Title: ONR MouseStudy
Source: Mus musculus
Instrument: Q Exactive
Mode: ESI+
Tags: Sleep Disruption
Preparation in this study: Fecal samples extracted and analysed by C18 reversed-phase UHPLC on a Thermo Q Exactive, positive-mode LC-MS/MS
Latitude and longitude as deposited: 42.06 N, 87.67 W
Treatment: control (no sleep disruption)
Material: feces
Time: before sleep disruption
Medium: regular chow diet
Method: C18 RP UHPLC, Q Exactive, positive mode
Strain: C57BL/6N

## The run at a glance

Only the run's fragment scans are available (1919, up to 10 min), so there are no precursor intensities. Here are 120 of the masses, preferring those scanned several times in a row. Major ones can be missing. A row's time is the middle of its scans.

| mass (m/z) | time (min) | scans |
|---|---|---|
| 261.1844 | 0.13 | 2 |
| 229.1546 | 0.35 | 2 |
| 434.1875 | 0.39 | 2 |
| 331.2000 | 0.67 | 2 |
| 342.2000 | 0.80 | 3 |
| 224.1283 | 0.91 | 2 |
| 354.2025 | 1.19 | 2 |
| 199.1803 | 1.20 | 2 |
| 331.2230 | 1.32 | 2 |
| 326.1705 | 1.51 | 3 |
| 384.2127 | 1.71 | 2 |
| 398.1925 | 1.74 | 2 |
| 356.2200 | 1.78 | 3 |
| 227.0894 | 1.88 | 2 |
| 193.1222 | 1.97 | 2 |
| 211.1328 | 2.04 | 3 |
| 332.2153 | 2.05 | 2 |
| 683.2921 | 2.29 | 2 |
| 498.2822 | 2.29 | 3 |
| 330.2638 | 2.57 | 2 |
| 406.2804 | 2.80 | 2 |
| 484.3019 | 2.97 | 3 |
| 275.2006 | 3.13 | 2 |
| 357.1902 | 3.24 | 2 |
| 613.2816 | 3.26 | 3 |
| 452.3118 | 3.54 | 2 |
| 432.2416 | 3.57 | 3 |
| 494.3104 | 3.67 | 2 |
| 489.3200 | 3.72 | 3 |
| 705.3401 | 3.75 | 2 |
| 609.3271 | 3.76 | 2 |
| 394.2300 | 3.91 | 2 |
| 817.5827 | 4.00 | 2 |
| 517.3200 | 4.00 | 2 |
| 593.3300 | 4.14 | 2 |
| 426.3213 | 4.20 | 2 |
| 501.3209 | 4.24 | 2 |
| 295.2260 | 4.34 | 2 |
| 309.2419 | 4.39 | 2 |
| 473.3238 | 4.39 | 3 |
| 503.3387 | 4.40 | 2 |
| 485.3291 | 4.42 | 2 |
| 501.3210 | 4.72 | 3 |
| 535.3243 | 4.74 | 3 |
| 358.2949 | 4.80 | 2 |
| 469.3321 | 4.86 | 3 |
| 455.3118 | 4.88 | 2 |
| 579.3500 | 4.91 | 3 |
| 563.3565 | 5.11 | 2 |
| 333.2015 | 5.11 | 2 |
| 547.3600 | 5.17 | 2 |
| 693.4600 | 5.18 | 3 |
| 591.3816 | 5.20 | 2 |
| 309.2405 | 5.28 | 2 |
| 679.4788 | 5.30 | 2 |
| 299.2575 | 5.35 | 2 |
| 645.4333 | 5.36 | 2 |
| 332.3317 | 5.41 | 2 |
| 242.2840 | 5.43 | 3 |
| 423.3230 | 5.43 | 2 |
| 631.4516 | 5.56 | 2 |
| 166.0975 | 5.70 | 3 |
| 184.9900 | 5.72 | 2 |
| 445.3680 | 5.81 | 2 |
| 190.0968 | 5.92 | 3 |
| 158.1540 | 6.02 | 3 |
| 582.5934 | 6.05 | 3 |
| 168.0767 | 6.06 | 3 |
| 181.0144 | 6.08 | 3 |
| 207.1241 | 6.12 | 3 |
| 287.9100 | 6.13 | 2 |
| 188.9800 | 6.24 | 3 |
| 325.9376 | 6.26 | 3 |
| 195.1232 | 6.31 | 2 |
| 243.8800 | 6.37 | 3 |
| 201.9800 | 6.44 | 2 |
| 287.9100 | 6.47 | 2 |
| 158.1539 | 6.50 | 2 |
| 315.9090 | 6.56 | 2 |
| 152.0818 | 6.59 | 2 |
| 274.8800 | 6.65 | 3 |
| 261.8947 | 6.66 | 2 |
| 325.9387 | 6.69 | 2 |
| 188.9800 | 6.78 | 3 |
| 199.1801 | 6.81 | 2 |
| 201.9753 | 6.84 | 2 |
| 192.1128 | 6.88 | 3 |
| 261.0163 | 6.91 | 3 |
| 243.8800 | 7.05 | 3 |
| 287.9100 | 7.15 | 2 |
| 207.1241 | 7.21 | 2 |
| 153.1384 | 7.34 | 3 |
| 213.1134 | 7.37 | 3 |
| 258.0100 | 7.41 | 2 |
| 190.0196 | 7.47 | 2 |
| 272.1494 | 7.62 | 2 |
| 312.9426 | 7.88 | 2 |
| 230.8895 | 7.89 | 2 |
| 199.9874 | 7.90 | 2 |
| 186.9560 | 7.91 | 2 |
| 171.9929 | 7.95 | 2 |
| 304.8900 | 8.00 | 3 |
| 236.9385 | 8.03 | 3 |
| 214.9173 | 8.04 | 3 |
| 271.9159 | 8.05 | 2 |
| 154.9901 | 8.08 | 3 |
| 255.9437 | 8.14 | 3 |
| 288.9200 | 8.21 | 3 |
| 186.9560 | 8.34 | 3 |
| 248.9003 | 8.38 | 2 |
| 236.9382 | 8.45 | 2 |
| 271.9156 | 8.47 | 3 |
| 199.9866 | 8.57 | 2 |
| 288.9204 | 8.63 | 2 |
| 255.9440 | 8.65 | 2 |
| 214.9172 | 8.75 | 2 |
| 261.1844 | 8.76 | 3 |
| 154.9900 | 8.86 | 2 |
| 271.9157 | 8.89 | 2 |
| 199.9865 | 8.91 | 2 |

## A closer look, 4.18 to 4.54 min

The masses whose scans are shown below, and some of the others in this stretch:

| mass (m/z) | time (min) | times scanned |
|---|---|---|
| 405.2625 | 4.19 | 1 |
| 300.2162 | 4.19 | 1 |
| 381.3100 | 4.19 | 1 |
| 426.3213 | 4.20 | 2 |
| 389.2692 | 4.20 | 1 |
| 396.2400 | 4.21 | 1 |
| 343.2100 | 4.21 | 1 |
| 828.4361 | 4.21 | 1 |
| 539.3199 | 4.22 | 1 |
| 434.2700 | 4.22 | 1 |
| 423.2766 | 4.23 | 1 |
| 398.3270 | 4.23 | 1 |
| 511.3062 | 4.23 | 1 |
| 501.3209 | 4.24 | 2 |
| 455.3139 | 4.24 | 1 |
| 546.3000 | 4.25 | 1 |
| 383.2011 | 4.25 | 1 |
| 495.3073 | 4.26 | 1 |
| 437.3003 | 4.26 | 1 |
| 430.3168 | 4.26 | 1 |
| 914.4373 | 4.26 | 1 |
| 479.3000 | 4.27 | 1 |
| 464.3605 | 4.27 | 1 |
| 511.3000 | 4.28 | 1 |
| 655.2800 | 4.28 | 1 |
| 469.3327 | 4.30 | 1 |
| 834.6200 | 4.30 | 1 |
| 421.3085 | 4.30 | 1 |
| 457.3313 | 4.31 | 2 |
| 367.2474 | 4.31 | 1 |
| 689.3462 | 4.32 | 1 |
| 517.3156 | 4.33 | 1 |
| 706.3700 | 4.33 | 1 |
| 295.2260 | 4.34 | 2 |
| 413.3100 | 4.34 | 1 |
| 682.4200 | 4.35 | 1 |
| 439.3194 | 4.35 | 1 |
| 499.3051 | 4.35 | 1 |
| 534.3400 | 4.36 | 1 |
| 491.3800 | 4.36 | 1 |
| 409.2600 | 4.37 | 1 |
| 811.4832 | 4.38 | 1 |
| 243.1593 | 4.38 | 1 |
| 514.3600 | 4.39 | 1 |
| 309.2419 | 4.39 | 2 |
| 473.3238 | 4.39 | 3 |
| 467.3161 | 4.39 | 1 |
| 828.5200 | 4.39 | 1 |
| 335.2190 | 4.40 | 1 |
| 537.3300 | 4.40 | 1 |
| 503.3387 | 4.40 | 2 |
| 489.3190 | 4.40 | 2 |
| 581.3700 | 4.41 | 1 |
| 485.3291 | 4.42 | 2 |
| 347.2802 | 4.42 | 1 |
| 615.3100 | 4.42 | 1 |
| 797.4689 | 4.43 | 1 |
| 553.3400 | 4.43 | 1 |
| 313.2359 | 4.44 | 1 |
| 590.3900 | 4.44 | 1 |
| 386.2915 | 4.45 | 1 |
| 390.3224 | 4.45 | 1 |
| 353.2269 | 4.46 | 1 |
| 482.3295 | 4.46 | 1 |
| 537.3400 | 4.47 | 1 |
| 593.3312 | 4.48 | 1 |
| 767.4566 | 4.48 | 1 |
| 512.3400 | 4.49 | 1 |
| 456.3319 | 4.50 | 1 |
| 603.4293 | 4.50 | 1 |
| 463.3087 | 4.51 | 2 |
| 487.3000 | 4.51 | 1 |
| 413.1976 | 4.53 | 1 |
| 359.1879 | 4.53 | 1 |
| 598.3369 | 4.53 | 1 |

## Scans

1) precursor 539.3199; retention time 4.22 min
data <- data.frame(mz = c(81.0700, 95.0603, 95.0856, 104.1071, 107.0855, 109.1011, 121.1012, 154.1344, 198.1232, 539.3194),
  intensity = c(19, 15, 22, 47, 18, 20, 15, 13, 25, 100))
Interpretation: Fragments with one fitting formula: 109.1011 C8H13+, 107.0855 C8H11+, 104.1071 C5H14NO+, 95.0856 C7H11+, 95.0603 C5H7N2+, 81.0700 C6H9+.

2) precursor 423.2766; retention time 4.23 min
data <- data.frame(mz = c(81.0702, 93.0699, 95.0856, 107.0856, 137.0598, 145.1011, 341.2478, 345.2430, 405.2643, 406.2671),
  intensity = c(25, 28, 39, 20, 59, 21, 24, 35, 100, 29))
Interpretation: Fragments with one fitting formula: 145.1011 C11H13+, 107.0856 C8H11+, 95.0856 C7H11+, 93.0699 C7H9+, 81.0702 C6H9+.

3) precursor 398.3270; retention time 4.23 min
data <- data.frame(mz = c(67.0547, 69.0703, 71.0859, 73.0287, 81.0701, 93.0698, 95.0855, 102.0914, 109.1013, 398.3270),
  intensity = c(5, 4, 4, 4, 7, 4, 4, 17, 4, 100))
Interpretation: Composition C23H44NO4+; not identified further. Estimated probability 0.97.
Peak formulas, by exact mass: 398.3270 C23H44NO4+ precursor; 109.1013 C8H13+; 102.0914 C5H12NO+; 95.0855 C7H11+; 93.0698 C7H9+; 81.0701 C6H9+; 73.0287 C3H5O2+; 71.0859 C5H11+; 69.0703 C5H9+; 67.0547 C5H7+

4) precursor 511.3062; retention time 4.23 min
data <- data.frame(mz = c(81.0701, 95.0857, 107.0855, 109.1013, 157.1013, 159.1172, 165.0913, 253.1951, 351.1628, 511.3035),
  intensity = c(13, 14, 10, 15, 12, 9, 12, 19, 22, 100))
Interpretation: Fragments with one fitting formula: 159.1172 C12H15+, 157.1013 C12H13+, 109.1013 C8H13+, 107.0855 C8H11+, 95.0857 C7H11+, 81.0701 C6H9+.

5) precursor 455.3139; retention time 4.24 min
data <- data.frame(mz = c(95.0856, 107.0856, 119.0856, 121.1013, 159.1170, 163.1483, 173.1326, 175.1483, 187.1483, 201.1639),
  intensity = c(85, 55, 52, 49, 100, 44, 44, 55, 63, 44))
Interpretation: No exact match. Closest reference: Asiatic Acid, CC1CCC2(C(=O)O)CCC3(C)C(=CCC4C5(C)CC(O)C(O)C(C)(CO)C5CCC43C)C2C1C ([M+H-H2O]+ 471.3469), shifted by -16.0313 (-CH4). That gives C29H43O4+. The scaffold is a hypothesis.
Peak formulas, by exact mass: 201.1639 C15H21+; 187.1483 C14H19+; 175.1483 C13H19+; 173.1326 C13H17+; 163.1483 C12H19+; 159.1170 C12H15+; 119.0856 C9H11+; 107.0856 C8H11+; 95.0856 C7H11+

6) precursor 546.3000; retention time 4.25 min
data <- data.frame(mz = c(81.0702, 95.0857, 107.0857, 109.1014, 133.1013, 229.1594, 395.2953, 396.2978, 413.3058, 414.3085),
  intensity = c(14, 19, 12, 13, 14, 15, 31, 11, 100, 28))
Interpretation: Fragments with one fitting formula: 109.1014 C8H13+, 107.0857 C8H11+, 95.0857 C7H11+, 81.0702 C6H9+.

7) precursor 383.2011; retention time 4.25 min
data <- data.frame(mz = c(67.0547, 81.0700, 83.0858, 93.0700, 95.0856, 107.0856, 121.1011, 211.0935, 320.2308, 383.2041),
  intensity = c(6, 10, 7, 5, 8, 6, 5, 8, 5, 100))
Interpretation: Candidate ion formulas, none certain: C15H31N2O9+, score 0.52. The first would be C15H30N2O9 as [M+H]+. If C15H31N2O9+: peaks explained: 211.0935 C6H15N2O6+, 107.0856 C8H11+, 95.0856 C7H11+, 93.0700 C7H9+, 83.0858 C6H11+, 81.0700 C6H9+, 67.0547 C5H7+.

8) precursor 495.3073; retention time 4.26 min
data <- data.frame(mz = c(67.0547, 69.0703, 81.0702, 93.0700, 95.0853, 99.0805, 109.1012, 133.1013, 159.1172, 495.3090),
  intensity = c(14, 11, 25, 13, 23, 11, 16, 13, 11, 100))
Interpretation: Fragments with one fitting formula: 159.1172 C12H15+, 109.1012 C8H13+, 95.0853 C7H11+, 93.0700 C7H9+, 81.0702 C6H9+, 69.0703 C5H9+, 67.0547 C5H7+. Candidate ion formulas, none certain: C26H43N2O7+, score 0.11.

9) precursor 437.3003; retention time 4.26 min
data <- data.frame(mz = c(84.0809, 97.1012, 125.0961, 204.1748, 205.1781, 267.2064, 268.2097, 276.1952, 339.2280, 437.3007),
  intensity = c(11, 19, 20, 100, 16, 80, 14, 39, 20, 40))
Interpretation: Best ion formula, uncertain: C24H41N2O5+. Estimated probability 0.64.
Peak formulas, by exact mass: 437.3007 C24H41N2O5+ precursor; 339.2280 C18H31N2O4+ (loss of C6H10O); 276.1952 C17H26NO2+; 267.2064 C15H27N2O2+; 204.1748 C14H22N+; 125.0961 C8H13O+; 97.1012 C7H13+; 84.0809 C5H10N+

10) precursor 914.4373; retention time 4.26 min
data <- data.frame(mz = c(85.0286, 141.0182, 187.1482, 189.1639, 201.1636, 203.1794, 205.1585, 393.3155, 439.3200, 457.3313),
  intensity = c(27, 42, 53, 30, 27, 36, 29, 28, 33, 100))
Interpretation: Likely formula C44H64O19 ([M+NH4]+, ion C44H68NO19+). Estimated probability 0.92.
Peak formulas, by exact mass: 457.3313 C29H45O4+; 439.3200 C29H43O3+; 393.3155 C28H41O+; 205.1585 C14H21O+; 203.1794 C15H23+; 201.1636 C15H21+; 189.1639 C14H21+; 187.1482 C14H19+; 141.0182 C6H5O4+; 85.0286 C4H5O2+

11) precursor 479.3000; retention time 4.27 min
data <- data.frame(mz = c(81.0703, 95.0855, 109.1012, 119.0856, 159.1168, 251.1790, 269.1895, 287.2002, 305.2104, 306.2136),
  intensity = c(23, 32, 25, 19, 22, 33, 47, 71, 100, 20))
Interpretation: Fragments with one fitting formula: 159.1168 C12H15+, 119.0856 C9H11+, 109.1012 C8H13+, 95.0855 C7H11+, 81.0703 C6H9+.

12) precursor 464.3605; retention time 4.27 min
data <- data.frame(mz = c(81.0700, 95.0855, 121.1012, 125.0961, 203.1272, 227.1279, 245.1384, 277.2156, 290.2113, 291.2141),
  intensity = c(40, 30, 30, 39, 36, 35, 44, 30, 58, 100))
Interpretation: Fragments with one fitting formula: 95.0855 C7H11+, 81.0700 C6H9+.

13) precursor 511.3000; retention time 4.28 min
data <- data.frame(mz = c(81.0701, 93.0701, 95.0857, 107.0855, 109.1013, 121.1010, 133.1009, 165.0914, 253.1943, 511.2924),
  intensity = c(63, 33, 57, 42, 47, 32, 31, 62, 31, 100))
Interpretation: Fragments with one fitting formula: 109.1013 C8H13+, 107.0855 C8H11+, 95.0857 C7H11+, 93.0701 C7H9+, 81.0701 C6H9+. Candidate ion formulas, none certain: C26H43N2O8+, score 0.15.

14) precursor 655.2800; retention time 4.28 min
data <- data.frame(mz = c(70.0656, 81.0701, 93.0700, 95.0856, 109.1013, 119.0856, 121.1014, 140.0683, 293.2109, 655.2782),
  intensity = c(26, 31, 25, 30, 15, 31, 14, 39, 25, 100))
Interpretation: Fragments with one fitting formula: 119.0856 C9H11+, 109.1013 C8H13+, 95.0856 C7H11+, 93.0700 C7H9+, 81.0701 C6H9+, 70.0656 C4H8N+.

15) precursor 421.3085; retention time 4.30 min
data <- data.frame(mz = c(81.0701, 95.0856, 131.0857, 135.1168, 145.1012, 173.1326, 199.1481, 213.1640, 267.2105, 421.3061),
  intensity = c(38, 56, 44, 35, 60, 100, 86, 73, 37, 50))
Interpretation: Composition C29H41O2+; not identified further. Estimated probability 0.96.
Peak formulas, by exact mass: 421.3061 C29H41O2+ precursor; 267.2105 C20H27+; 213.1640 C16H21+; 199.1481 C15H19+; 173.1326 C13H17+; 145.1012 C11H13+; 135.1168 C10H15+; 131.0857 C10H11+; 95.0856 C7H11+; 81.0701 C6H9+

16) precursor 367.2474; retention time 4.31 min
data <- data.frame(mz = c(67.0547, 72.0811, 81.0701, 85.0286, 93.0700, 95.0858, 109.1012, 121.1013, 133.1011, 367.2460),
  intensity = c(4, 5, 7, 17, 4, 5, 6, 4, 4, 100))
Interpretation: Fragments with one fitting formula: 109.1012 C8H13+, 95.0858 C7H11+, 93.0700 C7H9+, 85.0286 C4H5O2+, 81.0701 C6H9+, 72.0811 C4H10N+, 67.0547 C5H7+.

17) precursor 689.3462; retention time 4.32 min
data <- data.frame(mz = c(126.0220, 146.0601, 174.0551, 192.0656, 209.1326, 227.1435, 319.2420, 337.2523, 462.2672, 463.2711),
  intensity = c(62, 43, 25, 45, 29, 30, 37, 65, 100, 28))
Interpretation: Not annotated.

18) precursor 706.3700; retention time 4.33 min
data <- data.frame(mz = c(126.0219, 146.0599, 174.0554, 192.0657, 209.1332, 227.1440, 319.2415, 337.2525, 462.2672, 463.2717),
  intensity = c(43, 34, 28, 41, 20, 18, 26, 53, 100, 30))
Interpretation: Best ion formula, uncertain: C36H56N3O9S+. Estimated probability 0.56.
Peak formulas, by exact mass: 227.1440 C16H19O+; 192.0657 C10H10NO3+; 174.0554 C10H8NO2+; 146.0599 C9H8NO+; 126.0219 C2H8NO3S+

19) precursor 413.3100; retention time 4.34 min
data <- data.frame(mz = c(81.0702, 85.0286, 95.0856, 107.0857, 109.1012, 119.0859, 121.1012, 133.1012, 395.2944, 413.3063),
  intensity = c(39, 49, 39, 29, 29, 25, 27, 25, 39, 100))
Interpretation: Fragments with one fitting formula: 119.0859 C9H11+, 109.1012 C8H13+, 107.0857 C8H11+, 95.0856 C7H11+, 85.0286 C4H5O2+, 81.0702 C6H9+.

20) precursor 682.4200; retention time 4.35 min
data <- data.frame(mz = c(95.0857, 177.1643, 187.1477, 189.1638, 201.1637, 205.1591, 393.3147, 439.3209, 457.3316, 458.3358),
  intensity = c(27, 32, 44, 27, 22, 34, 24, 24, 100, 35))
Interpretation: Composition C36H60NO11+; not identified further. Estimated probability 0.99.
Peak formulas, by exact mass: 457.3316 C29H45O4+; 439.3209 C29H43O3+; 393.3147 C28H41O+; 205.1591 C14H21O+; 201.1637 C15H21+; 189.1638 C14H21+; 187.1477 C14H19+; 177.1643 C13H21+; 95.0857 C7H11+

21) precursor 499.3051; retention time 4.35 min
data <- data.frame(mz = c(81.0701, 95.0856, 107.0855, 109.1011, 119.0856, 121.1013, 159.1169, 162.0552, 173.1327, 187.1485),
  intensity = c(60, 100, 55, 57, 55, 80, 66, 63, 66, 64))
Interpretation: Composition C30H43O6+; not identified further. Estimated probability 1.00. Class: Prenol lipids.
Peak formulas, by exact mass: 187.1485 C14H19+; 173.1327 C13H17+; 159.1169 C12H15+; 119.0856 C9H11+; 109.1011 C8H13+; 107.0855 C8H11+; 95.0856 C7H11+; 81.0701 C6H9+

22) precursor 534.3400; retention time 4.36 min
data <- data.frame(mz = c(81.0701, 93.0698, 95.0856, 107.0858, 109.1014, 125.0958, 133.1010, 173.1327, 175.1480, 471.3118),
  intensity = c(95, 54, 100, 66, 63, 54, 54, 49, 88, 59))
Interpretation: Best ion formula, uncertain: C30H48NO7+. Estimated probability 0.75.
Peak formulas, by exact mass: 471.3118 C29H43O5+ (loss of CH5NO2); 175.1480 C13H19+; 173.1327 C13H17+; 125.0958 C8H13O+; 109.1014 C8H13+; 107.0858 C8H11+; 95.0856 C7H11+; 93.0698 C7H9+; 81.0701 C6H9+

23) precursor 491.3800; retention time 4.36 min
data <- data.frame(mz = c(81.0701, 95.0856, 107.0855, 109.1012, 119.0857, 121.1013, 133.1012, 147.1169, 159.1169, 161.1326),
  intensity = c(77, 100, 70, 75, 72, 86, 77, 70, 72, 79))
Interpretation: Fragments with one fitting formula: 161.1326 C12H17+, 159.1169 C12H15+, 147.1169 C11H15+, 119.0857 C9H11+, 109.1012 C8H13+, 107.0855 C8H11+, 95.0856 C7H11+, 81.0701 C6H9+. Candidate ion formulas, none certain: C24H51N4O6+, score 0.16.

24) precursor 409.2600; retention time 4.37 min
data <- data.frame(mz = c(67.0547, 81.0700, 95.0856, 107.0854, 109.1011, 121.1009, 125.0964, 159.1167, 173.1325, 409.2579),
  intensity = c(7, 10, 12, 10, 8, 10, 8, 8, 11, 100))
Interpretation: Best ion formula, uncertain: C23H37O6+. A better scan would help confirm this. Estimated probability 0.55.
Peak formulas, by exact mass: 409.2579 C23H37O6+ precursor; 173.1325 C13H17+; 159.1167 C12H15+; 125.0964 C8H13O+; 109.1011 C8H13+; 107.0854 C8H11+; 95.0856 C7H11+; 81.0700 C6H9+; 67.0547 C5H7+

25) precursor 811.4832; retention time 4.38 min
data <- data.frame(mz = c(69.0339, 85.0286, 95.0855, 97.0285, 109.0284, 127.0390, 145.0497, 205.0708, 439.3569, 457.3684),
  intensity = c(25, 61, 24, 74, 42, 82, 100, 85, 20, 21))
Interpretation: Likely formula C43H70O14 ([M+H]+, ion C43H71O14+). Estimated probability 0.99.
Peak formulas, by exact mass: 457.3684 C30H49O3+; 439.3569 C30H47O2+; 205.0708 C8H13O6+; 145.0497 C6H9O4+; 127.0390 C6H7O3+; 109.0284 C6H5O2+; 97.0285 C5H5O2+; 95.0855 C7H11+; 85.0286 C4H5O2+; 69.0339 C4H5O+

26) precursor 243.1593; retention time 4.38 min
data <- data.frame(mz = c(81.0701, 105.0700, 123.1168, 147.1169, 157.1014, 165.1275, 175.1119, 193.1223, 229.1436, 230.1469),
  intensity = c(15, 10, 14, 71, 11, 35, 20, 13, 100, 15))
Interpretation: Tentatively the lipid FA 12:2;O2 methyl ester (C13H22O4, [M+H]+). Estimated probability 0.54.
Peak formulas, by exact mass: 229.1436 C12H21O4+ (loss of CH2); 193.1223 C12H17O2+; 175.1119 C12H15O+; 165.1275 C11H17O+ (loss of C2H6O3); 157.1014 C12H13+; 147.1169 C11H15+; 123.1168 C9H15+; 105.0700 C8H9+; 81.0701 C6H9+

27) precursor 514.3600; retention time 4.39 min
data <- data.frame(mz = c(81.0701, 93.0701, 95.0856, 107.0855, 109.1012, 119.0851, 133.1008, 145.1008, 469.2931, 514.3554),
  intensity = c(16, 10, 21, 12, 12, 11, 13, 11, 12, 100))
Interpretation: Fragments with one fitting formula: 145.1008 C11H13+, 119.0851 C9H11+, 109.1012 C8H13+, 107.0855 C8H11+, 95.0856 C7H11+, 93.0701 C7H9+, 81.0701 C6H9+.

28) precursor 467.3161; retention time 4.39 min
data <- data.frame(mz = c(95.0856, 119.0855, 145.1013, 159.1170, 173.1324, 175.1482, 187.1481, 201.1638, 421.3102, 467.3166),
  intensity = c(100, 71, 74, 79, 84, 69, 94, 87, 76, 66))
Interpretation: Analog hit: Asiatic Acid | CC1CCC2(C(=O)O)CCC3(C)C(=CCC4C5(C)CC(O)C(O)C(C)(CO)C5CCC43C)C2C1C | [M+H-H2O]+ | delta -4.0313 | -H4. That gives C30H43O4+. The formula is firmer than the structure.
Peak formulas, by exact mass: 467.3166 C30H43O4+ precursor; 421.3102 C29H41O2+ (loss of CH2O2); 201.1638 C15H21+; 187.1481 C14H19+; 175.1482 C13H19+; 173.1324 C13H17+; 159.1170 C12H15+; 145.1013 C11H13+; 119.0855 C9H11+; 95.0856 C7H11+

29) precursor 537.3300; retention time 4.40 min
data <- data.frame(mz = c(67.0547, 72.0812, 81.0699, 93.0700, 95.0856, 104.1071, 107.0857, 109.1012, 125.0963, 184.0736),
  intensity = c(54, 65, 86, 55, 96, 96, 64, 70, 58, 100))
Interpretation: Fragments with one fitting formula: 109.1012 C8H13+, 107.0857 C8H11+, 104.1071 C5H14NO+, 95.0856 C7H11+, 93.0700 C7H9+, 81.0699 C6H9+, 72.0812 C4H10N+, 67.0547 C5H7+.

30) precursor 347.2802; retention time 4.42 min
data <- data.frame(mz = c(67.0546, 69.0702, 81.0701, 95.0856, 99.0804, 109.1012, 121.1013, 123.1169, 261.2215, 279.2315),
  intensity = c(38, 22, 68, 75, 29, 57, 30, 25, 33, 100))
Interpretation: Likely formula C19H38O5 ([M+H]+, ion C19H39O5+). Estimated probability 0.96.
Peak formulas, by exact mass: 279.2315 C18H31O2+; 261.2215 C18H29O+; 123.1169 C9H15+; 109.1012 C8H13+; 99.0804 C6H11O+; 95.0856 C7H11+; 81.0701 C6H9+; 69.0702 C5H9+; 67.0546 C5H7+

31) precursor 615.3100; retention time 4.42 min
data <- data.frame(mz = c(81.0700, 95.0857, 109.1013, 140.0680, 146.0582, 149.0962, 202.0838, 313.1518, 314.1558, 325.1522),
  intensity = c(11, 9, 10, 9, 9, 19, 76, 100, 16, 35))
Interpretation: Likely formula C33H44N4O6 ([M+Na]+, ion C33H44N4NaO6+). Estimated probability 0.91.
Candidates for C33H44N4O6 [M+Na]+, with the chance of each: Urobilinogen, CCC1=C(C)C(Cc2[nH]c(Cc3[nH]c(CC4NC(=O)C(C)=C4CC)c(C)c3CCC(=O)O)c(CCC(=O)O)c2C)NC1=O, p=0.50; CCC1=C(C)C(Cc2[nH]c(Cc3[nH]c(CC4NC(=O)C(CC)=C4C)c(C)c3CCC(=O)O)c(CCC(=O)O)c2C)NC1=O, p=0.08; other, p=0.42
Peak formulas, by exact mass: 202.0838 C10H13NNaO2+; 149.0962 C10H13O+; 146.0582 C7H9NNaO+; 140.0680 C5H11NNaO2+; 109.1013 C8H13+; 95.0857 C7H11+; 81.0700 C6H9+

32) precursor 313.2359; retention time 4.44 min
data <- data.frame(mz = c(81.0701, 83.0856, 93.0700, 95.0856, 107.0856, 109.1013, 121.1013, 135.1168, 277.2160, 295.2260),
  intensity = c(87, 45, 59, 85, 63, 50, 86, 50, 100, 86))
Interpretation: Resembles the [M+H-H2O]+ spectrum of FA 18:2;O3 (m/z 311.2217); the precursor differs by +H2. That gives C18H33O4+. Most simply two more hydrogens (a reduced form), position undetermined. The link is tentative.
Peak formulas, by exact mass: 295.2260 C18H31O3+ (loss of H2O); 277.2160 C18H29O2+ (loss of 2 H2O); 135.1168 C10H15+; 109.1013 C8H13+; 107.0856 C8H11+; 95.0856 C7H11+; 93.0700 C7H9+; 83.0856 C6H11+; 81.0701 C6H9+

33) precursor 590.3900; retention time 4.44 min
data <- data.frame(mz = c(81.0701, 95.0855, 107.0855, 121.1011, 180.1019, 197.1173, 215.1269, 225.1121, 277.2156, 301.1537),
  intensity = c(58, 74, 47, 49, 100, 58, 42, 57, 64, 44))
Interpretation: Fragments with one fitting formula: 107.0855 C8H11+, 95.0855 C7H11+, 81.0701 C6H9+. Candidate ion formulas, none certain: C30H56NO10+, score 0.31.

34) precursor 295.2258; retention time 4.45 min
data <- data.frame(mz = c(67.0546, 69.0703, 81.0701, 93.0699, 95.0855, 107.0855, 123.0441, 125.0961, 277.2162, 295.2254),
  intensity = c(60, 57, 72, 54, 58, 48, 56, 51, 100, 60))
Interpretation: Composition C18H31O3+; not identified further. Estimated probability 1.00.
Peak formulas, by exact mass: 295.2254 C18H31O3+ precursor; 277.2162 C18H29O2+ (loss of H2O); 125.0961 C8H13O+; 123.0441 C7H7O2+; 107.0855 C8H11+; 95.0855 C7H11+; 93.0699 C7H9+; 81.0701 C6H9+; 69.0703 C5H9+; 67.0546 C5H7+

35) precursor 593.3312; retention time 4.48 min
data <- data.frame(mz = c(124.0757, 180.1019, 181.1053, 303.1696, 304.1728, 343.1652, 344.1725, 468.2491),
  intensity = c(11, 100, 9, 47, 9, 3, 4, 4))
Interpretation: Appears at about the same time as scan 31, and the two masses fit one molecule, C33H44N4O6, as [M+Na]+ there and [M+H]+ here. [M+H]+ of C33H44N4O6; best candidate, uncertain: Urobilinogen, CCC1=C(C)C(Cc2[nH]c(Cc3[nH]c(CC4NC(=O)C(C)=C4CC)c(C)c3CCC(=O)O)c(CCC(=O)O)c2C)NC1=O. Estimated probability 0.65. Class: Tetrapyrroles and derivatives.
Candidates for C33H44N4O6 [M+H]+, with the chance of each: Urobilinogen, CCC1=C(C)C(Cc2[nH]c(Cc3[nH]c(CC4NC(=O)C(C)=C4CC)c(C)c3CCC(=O)O)c(CCC(=O)O)c2C)NC1=O, p=0.65; CCC1=C(C)C(Cc2[nH]c(Cc3[nH]c(CC4NC(=O)C(CC)=C4C)c(C)c3CCC(=O)O)c(CCC(=O)O)c2C)NC1=O, p=0.06; other, p=0.29
Peak formulas, by exact mass: 468.2491 C26H34N3O5+; 303.1696 C17H23N2O3+; 180.1019 C10H14NO2+; 124.0757 C7H10NO+

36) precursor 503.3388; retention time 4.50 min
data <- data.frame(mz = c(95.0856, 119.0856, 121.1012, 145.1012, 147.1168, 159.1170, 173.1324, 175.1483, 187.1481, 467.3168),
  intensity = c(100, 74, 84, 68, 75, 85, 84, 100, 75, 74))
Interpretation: Tentative: ilexgeninA (C30H46O6, [M+H]+), C1(C)(O)C(C)CCC2(C(=O)O)CCC3(C)C(=CCC4C5(C)CCC(O)C(C)(C(=O)O)C5CCC43C)C21, or a close isomer. (Lipids and lipid-like molecules > Prenol lipids).
Peak formulas, by exact mass: 467.3168 C30H43O4+ (loss of 2 H2O); 187.1481 C14H19+; 175.1483 C13H19+; 173.1324 C13H17+; 159.1170 C12H15+; 147.1168 C11H15+; 145.1012 C11H13+; 119.0856 C9H11+; 95.0856 C7H11+

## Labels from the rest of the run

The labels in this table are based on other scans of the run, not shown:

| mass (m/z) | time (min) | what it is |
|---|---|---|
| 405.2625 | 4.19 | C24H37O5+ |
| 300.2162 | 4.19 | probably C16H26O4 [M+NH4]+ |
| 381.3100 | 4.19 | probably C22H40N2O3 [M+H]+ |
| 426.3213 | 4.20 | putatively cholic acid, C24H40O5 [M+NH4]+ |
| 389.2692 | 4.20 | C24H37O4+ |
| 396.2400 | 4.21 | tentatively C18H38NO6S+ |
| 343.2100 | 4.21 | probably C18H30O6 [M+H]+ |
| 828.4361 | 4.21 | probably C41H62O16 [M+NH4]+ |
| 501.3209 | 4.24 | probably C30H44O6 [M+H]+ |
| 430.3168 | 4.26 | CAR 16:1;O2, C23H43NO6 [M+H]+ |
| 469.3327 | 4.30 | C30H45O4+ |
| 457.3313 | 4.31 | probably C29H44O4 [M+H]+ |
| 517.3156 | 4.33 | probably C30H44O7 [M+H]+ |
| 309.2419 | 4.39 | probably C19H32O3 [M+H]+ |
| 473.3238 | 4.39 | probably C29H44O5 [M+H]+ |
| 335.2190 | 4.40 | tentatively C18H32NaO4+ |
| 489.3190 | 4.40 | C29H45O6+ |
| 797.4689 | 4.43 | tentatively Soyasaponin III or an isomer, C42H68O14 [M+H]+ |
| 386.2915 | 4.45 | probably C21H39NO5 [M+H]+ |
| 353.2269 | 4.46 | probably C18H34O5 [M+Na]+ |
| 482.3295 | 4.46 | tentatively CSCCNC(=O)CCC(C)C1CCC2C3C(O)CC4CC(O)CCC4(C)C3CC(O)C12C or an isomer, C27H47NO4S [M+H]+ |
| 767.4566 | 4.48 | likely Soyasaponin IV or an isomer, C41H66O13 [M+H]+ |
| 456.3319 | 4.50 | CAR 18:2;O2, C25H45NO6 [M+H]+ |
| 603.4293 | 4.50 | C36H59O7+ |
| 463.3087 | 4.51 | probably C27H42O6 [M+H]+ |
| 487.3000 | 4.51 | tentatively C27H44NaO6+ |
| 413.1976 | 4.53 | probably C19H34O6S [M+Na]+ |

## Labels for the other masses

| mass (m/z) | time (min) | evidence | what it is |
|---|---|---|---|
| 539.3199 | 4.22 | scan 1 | unassigned |
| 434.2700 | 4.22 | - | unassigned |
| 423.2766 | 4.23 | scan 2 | unassigned |
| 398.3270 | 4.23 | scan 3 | C23H44NO4+ |
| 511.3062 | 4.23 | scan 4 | unassigned |
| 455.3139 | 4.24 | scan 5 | C29H43O4+ |
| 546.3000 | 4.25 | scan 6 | unassigned |
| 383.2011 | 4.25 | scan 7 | unassigned |
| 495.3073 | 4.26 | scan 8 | unassigned |
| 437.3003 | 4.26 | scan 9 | tentatively C24H41N2O5+ |
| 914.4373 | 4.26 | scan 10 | probably C44H64O19 [M+NH4]+ |
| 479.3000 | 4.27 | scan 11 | unassigned |
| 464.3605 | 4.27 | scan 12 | unassigned |
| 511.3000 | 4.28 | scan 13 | unassigned |
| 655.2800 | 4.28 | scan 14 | unassigned |
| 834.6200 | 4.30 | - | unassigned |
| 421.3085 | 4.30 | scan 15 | C29H41O2+ |
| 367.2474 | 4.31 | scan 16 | unassigned |
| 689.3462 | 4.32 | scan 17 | unassigned |
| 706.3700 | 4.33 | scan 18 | tentatively C36H56N3O9S+ |
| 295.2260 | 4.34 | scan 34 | C18H31O3+ |
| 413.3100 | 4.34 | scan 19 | unassigned |
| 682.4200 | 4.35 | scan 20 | C36H60NO11+ |
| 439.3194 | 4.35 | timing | probably [M+H-H2O]+ of the molecule that gives 457.3313 (C29H44O4) |
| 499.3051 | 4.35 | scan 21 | C30H43O6+ |
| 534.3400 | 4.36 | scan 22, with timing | probably [M+NH4]+ of the molecule that gives 517.3156 (C30H44O7) |
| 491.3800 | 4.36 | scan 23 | unassigned |
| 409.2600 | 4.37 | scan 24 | tentatively C23H37O6+ |
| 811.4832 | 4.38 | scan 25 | probably C43H70O14 [M+H]+ |
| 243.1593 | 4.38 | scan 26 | tentatively FA 12:2;O2 methyl ester, C13H22O4 [M+H]+ |
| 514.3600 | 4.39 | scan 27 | unassigned |
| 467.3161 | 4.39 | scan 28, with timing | probably [M+H-2H2O]+ of the molecule that gives 503.3387 (tentatively ilexgeninA or an isomer) |
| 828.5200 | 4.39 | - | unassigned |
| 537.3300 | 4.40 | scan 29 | unassigned |
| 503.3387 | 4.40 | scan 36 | tentatively ilexgeninA or an isomer, C30H46O6 [M+H]+ |
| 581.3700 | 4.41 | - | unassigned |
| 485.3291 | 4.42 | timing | probably [M+H-H2O]+ of the molecule that gives 503.3387 (tentatively ilexgeninA or an isomer) |
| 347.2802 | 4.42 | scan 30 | probably C19H38O5 [M+H]+ |
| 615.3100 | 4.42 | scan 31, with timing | probably [M+Na]+ of the molecule that gives 593.3312 (tentatively Urobilinogen) |
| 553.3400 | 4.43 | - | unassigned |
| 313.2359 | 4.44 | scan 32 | C18H33O4+ |
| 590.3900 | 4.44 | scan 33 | unassigned |
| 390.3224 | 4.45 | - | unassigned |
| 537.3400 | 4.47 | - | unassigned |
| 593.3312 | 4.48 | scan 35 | tentatively Urobilinogen, C33H44N4O6 [M+H]+ |
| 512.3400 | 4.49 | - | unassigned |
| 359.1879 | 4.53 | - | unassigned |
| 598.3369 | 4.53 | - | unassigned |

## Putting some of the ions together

- At 4.31 min, 2 masses probably come from one molecule, C29H44O4: 457.3313 [M+H]+ and 439.3194 [M+H-H2O]+.
- At 4.33 min, 2 masses probably come from one molecule, C30H44O7: 517.3156 [M+H]+ and 534.3400 [M+NH4]+.
- At 4.40 min, 3 masses probably come from one molecule, tentatively ilexgeninA or an isomer (C30H46O6): 503.3387 [M+H]+, 485.3291 [M+H-H2O]+ and 467.3161 [M+H-2H2O]+.
- At 4.48 min, 2 masses probably come from one molecule, tentatively Urobilinogen (C33H44N4O6): 593.3312 [M+H]+ and 615.3100 [M+Na]+.